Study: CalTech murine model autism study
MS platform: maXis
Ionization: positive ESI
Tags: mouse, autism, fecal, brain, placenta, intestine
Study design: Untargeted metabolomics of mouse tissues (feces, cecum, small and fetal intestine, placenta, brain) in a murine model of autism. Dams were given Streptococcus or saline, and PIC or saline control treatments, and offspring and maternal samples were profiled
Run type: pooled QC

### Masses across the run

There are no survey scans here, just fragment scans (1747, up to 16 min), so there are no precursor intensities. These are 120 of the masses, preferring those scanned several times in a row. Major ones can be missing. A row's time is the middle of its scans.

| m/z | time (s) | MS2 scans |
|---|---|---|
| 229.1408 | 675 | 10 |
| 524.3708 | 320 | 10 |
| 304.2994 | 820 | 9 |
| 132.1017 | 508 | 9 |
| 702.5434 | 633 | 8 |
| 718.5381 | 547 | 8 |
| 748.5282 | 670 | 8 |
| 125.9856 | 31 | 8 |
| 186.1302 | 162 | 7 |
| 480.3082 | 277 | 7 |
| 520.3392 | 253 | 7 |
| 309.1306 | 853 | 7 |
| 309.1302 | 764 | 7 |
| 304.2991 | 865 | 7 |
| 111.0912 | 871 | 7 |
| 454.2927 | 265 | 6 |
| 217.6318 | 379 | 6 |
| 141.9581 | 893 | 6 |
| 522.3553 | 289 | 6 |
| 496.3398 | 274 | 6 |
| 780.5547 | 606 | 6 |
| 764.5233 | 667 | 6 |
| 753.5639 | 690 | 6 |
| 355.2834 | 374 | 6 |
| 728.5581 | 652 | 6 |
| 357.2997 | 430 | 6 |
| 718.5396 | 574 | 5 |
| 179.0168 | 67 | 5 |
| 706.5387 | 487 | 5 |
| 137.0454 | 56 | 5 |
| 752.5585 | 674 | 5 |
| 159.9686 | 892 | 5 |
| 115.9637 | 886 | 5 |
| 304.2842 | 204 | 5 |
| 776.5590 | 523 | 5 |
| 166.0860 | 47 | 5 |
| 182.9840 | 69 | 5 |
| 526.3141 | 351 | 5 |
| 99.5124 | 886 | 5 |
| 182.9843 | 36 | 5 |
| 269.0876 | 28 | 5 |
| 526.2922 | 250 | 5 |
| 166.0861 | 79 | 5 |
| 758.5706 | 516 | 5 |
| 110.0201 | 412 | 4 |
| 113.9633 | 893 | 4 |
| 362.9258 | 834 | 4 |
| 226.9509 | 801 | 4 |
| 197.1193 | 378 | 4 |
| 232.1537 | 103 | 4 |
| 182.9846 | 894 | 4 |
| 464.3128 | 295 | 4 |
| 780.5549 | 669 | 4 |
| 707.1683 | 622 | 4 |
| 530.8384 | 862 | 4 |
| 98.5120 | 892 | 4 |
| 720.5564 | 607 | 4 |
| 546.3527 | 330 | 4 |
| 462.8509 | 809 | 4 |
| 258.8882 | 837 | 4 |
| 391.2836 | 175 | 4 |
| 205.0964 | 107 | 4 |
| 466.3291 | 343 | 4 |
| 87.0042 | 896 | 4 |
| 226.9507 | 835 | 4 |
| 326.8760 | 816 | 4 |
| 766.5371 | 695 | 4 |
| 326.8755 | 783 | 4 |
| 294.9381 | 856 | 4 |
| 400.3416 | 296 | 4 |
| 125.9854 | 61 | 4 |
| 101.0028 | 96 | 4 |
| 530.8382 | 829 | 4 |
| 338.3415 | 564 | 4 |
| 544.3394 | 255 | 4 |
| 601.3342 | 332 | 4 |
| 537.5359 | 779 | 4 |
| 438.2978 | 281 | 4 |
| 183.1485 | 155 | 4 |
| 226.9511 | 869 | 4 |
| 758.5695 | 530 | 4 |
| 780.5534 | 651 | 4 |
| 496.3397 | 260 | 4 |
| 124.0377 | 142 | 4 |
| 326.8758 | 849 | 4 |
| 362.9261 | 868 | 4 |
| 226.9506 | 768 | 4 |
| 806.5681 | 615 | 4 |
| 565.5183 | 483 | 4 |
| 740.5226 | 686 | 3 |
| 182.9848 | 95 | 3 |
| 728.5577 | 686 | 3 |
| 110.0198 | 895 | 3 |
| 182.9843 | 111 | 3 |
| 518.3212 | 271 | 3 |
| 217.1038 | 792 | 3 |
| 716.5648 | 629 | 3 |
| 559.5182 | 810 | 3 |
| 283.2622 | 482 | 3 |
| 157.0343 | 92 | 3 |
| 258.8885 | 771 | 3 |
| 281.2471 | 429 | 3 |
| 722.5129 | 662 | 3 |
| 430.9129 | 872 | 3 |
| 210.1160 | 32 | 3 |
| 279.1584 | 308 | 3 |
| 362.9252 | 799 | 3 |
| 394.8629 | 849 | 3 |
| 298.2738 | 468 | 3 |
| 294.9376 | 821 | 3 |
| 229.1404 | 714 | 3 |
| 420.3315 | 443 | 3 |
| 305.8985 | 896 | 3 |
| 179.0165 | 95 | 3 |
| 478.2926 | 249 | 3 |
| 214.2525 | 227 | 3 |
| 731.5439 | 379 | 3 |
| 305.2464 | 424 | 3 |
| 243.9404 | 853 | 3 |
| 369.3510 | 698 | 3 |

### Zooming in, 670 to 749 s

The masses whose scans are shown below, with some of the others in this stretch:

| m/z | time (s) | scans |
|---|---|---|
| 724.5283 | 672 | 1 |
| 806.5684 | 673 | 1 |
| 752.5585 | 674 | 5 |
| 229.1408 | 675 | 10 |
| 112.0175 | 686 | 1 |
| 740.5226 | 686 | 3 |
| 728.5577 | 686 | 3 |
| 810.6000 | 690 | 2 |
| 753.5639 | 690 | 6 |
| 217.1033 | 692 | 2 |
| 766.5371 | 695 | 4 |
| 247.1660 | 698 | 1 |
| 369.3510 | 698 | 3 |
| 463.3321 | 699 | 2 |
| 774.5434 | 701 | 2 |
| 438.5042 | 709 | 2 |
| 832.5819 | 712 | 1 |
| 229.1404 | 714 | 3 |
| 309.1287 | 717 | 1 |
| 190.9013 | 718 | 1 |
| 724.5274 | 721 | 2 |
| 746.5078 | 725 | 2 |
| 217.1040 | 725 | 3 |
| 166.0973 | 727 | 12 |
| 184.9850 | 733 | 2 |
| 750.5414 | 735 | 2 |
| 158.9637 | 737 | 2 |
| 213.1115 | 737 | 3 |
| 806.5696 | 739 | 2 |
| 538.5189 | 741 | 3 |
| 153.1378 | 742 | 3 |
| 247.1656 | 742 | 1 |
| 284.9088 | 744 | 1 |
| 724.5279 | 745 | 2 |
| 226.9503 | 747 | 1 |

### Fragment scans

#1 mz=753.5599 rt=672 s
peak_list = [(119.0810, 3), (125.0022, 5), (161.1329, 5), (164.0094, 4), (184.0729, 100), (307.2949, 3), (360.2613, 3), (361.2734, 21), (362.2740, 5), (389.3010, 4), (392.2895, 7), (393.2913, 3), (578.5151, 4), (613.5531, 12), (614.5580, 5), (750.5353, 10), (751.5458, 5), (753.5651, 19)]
Tentative composition C43H79NO7P+. What was isolated is the M+1 isotope of that ion.

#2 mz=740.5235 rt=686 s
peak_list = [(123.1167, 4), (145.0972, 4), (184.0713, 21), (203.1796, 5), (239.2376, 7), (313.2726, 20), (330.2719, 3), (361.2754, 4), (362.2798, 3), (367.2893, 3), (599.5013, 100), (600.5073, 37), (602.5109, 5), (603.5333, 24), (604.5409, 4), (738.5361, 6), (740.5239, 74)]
Assigned product ions: 603.5333 C39H71O4+, 599.5013 C39H67O4+, 313.2726 C19H37O3+. Ion formula C41H75NO8P+; adduct and structure open. Class: Glycerophospholipids.

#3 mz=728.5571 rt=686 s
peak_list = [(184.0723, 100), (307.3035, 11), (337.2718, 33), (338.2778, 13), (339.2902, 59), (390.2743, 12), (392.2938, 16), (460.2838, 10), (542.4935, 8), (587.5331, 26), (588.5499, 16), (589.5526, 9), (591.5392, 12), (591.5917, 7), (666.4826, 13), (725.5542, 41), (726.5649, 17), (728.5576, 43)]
Losses from the precursor: C2H8NO4P to 587.5331. Fragment formulas: 666.4826 C38H69NO6P+, 588.5499 C35H75NO3P+, 390.2743 C20H41NO4P+, 339.2902 C21H39O3+, 337.2718 C21H37O3+, 184.0723 C5H15NO4P+. Tentative composition C41H79NO7P+.

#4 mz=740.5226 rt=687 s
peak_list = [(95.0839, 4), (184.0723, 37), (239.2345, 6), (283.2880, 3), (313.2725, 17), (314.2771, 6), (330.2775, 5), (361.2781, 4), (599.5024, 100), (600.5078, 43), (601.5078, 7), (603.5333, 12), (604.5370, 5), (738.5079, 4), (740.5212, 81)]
Fragment formulas: 599.5024 C39H67O4+, 184.0723 C5H15NO4P+. Ion formula C41H75NO8P+; adduct and structure open. Class: Glycerophospholipids.

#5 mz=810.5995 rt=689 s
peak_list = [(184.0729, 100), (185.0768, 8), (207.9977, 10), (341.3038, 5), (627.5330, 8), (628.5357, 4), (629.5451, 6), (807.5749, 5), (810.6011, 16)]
Assigned product ions: 628.5357 C35H76NNaO4P+, 341.3038 C21H41O3+, 207.9977 C3H8NNaO6P+. Ion formula C44H86NNaO8P+; adduct and structure open. Class: Glycerophospholipids.

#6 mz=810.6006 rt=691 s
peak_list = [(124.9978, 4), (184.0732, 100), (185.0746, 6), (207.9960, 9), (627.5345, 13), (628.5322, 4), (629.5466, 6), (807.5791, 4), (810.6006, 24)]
Ion formula C44H86NNaO8P+; adduct and structure open. Class: Glycerophospholipids.

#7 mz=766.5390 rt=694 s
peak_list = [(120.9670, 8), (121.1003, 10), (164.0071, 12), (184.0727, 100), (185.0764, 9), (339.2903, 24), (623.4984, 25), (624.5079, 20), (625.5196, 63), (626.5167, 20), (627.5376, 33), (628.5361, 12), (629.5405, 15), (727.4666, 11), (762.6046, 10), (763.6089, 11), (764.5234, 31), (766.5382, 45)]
Fragments: 627.5376 C41H71O4+, 624.5079 C37H71NO4P+, 339.2903 C21H39O3+, 184.0727 C5H15NO4P+. Ion formula C43H77NO8P+; adduct and structure open. Class: Glycerophospholipids.

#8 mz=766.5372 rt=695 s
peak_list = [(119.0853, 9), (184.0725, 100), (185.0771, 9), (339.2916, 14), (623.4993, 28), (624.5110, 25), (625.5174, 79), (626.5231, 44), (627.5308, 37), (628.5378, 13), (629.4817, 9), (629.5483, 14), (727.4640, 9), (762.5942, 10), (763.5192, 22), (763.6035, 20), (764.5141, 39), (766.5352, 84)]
Peaks explained: 626.5231 C37H73NO4P+, 184.0725 C5H15NO4P+. Ion formula C43H77NO8P+; adduct and structure open. Class: Glycerophospholipids.

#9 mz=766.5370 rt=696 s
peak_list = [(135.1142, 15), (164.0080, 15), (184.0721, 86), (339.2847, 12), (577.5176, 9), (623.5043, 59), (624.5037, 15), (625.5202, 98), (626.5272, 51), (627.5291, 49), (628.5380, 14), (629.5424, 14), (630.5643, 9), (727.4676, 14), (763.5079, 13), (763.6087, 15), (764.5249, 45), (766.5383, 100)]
Fragments: 626.5272 C37H73NO4P+, 184.0721 C5H15NO4P+. Ion formula C43H77NO8P+; adduct and structure open. Class: Glycerophospholipids.

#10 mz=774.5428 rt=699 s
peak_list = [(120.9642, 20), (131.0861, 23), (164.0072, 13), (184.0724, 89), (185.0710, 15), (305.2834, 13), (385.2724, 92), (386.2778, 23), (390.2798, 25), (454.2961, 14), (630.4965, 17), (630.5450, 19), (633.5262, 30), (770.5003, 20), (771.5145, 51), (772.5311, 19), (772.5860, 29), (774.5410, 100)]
Ion formula C45H77NO7P+; adduct and structure open. Class: Glycerophospholipids.

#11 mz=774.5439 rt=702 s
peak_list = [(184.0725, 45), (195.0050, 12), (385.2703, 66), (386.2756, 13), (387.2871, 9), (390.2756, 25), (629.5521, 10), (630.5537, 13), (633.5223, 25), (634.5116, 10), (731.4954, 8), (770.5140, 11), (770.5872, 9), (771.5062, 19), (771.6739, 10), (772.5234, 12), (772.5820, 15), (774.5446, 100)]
Fragments: 731.4954 C43H72O7P+, 387.2871 C25H39O3+, 195.0050 C5H8O6P+, 184.0725 C5H15NO4P+. Ion formula C45H77NO7P+; adduct and structure open. Class: Glycerophospholipids.

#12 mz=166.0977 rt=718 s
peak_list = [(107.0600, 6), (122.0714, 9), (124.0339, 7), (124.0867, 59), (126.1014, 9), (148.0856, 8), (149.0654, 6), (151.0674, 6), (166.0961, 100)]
C8H12N3O+; most likely C8H11N3O as [M+H]+. No structure assigned.

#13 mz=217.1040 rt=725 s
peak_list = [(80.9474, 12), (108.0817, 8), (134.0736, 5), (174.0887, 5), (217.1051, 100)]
Reads as inorganic or metal-containing ion. A better scan would help confirm this.

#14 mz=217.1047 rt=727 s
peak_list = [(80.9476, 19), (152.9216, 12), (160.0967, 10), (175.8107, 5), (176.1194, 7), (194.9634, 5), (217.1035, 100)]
Reads as inorganic or metal-containing ion. A better scan would help confirm this.

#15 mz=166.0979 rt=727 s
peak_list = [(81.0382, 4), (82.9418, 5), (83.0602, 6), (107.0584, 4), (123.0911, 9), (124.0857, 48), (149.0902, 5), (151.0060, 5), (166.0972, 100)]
Losses from the precursor: HNCO to 123.0911. Fragments: 124.0857 C6H10N3+, 123.0911 C7H11N2+, 83.0602 C4H7N2+. C8H12N3O+; most likely C8H11N3O as [M+H]+. No structure assigned.
Possible structures for C8H11N3O [M+H]+ (probability): 7% CC(=O)Nc1nc(N)ccc1C (in silico); 3% CC(=O)Nc1ccc(C)c(N)n1 (in silico); 3% CC(=O)Nc1cc(C)cc(N)n1 (in silico); 87% not listed

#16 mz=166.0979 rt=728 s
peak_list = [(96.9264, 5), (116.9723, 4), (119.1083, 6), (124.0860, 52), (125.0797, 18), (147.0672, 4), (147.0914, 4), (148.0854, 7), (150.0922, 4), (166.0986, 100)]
C8H12N3O+; most likely C8H11N3O as [M+H]+. No structure assigned. A better scan would help confirm this.

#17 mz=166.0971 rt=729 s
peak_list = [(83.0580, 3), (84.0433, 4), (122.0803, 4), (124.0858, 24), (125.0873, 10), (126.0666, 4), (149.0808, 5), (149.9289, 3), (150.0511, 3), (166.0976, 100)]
Losses from the precursor: C2H2O to 124.0858. Tentative composition C8H12N3O+. A better scan would help confirm this.

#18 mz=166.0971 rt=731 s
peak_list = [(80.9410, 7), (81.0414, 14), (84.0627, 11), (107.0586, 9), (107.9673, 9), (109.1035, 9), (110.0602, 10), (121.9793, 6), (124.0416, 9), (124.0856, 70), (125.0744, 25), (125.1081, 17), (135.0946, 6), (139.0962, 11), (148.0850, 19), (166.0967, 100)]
Losses from the precursor: C2H2O to 124.0856. Assigned product ions: 124.0856 C6H10N3+, 110.0602 C6H8NO+. Tentative composition C8H12N3O+.

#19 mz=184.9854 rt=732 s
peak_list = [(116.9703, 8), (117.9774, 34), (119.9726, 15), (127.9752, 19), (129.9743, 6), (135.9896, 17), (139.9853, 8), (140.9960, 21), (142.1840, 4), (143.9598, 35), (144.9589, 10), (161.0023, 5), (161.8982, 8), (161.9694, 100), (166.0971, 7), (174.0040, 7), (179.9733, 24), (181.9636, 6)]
Reads as inorganic or metal-containing ion.

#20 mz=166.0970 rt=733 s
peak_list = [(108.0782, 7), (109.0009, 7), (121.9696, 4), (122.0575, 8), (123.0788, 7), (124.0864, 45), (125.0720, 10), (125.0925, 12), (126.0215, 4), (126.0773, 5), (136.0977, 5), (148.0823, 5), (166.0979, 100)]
Losses from the precursor: C2H2O to 124.0864. C8H12N3O+; most likely C8H11N3O as [M+H]+. No structure assigned. A better scan would help confirm this.
Possible structures for C8H11N3O [M+H]+ (probability): 7% N-(2,5-dimethylpyrimidin-4-yl)acetamide, CC(=O)Nc1nc(C)ncc1C (in silico); 3% CC(=O)Nc1cnc(C)nc1C (in silico); 3% CC(=O)Nc1nc(C)cnc1C (in silico); 87% not listed

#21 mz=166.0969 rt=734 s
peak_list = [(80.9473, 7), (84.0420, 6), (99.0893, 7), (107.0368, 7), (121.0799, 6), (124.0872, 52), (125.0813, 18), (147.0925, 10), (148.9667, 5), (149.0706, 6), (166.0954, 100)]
Losses from the precursor: NH3 to 149.0706, C2H2O to 124.0872.

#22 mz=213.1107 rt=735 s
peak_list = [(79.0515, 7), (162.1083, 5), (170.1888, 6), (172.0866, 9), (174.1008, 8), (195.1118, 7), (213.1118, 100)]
C10H14N4Na+; most likely C10H14N4 as [M+Na]+. No structure assigned.
Possible structures for C10H14N4 [M+Na]+ (probability): 46% 6-pyrrolidin-1-ylpyridine-3-carboximidamide, N=C(N)c1ccc(N2CCCC2)nc1; 54% not listed

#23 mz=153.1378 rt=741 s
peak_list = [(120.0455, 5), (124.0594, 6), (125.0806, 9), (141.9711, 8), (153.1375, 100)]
Tentative composition C9H17N2+. A better scan would help confirm this.

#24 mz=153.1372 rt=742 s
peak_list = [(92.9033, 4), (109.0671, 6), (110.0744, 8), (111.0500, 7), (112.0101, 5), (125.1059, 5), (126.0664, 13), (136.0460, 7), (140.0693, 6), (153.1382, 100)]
Losses from the precursor: C2H4 to 125.1059. Tentative composition C9H17N2+. A better scan would help confirm this.

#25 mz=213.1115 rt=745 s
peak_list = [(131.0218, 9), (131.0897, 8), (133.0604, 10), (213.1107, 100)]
Tentative composition C10H14N4Na+. A better scan would help confirm this.

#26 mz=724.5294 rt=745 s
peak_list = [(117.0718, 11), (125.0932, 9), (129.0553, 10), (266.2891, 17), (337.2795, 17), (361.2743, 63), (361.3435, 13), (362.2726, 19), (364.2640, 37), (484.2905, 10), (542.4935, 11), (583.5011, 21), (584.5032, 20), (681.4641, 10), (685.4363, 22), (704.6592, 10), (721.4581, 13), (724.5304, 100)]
Fragment formulas: 584.5032 C38H66NO3+, 542.4935 C36H64NO2+, 364.2640 C25H34NO+, 361.3435 C25H45O+, 361.2743 C23H37O3+, 129.0553 C6H9O3+. Tentative composition C41H75NO7P+. Class: Glycerophospholipids.

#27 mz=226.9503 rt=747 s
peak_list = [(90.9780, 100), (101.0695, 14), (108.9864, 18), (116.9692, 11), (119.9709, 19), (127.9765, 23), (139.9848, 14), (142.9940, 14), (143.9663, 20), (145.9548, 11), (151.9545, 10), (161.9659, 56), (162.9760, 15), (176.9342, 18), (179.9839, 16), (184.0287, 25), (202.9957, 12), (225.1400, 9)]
Reads as salt cluster ion. A better scan would help confirm this.

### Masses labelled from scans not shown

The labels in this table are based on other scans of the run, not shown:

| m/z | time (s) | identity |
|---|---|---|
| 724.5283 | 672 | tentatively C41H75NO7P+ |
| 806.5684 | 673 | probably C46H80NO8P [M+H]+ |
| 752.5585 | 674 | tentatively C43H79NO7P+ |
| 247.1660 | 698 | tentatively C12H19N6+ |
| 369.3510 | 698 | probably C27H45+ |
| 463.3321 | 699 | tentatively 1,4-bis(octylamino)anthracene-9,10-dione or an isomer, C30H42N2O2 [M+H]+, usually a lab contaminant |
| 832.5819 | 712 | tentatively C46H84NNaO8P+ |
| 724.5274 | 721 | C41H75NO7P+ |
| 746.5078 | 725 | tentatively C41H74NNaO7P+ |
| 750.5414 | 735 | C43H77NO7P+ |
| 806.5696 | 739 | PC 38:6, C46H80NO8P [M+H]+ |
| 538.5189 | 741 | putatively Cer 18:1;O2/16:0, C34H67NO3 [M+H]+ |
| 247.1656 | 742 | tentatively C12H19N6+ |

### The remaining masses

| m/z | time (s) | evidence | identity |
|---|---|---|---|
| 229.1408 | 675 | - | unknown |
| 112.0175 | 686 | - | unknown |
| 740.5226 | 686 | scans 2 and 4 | C41H75NO8P+ |
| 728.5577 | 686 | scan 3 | tentatively C41H79NO7P+ |
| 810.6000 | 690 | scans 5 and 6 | C44H86NNaO8P+ |
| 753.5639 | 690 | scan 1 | perhaps an isotope peak of C43H79NO7P+ |
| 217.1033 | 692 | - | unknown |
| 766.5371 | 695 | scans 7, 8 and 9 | C43H77NO8P+ |
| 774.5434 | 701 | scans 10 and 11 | C45H77NO7P+ |
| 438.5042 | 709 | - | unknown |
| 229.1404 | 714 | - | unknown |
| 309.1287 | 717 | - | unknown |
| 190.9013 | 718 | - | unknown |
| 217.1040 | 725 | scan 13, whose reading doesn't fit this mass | unknown |
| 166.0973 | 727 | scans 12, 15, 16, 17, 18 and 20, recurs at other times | probably C8H11N3O [M+H]+ (perhaps background, or a peak's tail) |
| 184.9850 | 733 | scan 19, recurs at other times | probably an inorganic or metal-containing ion (perhaps background, or a peak's tail) |
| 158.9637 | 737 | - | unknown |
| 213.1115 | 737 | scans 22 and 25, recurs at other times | probably C10H14N4 [M+Na]+ (perhaps background, or a peak's tail) |
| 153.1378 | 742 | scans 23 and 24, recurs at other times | tentatively C9H17N2+ (perhaps background, or a peak's tail) |
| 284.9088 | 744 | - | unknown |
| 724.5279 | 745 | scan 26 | tentatively C41H75NO7P+ |
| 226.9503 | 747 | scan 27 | probably a salt cluster ion |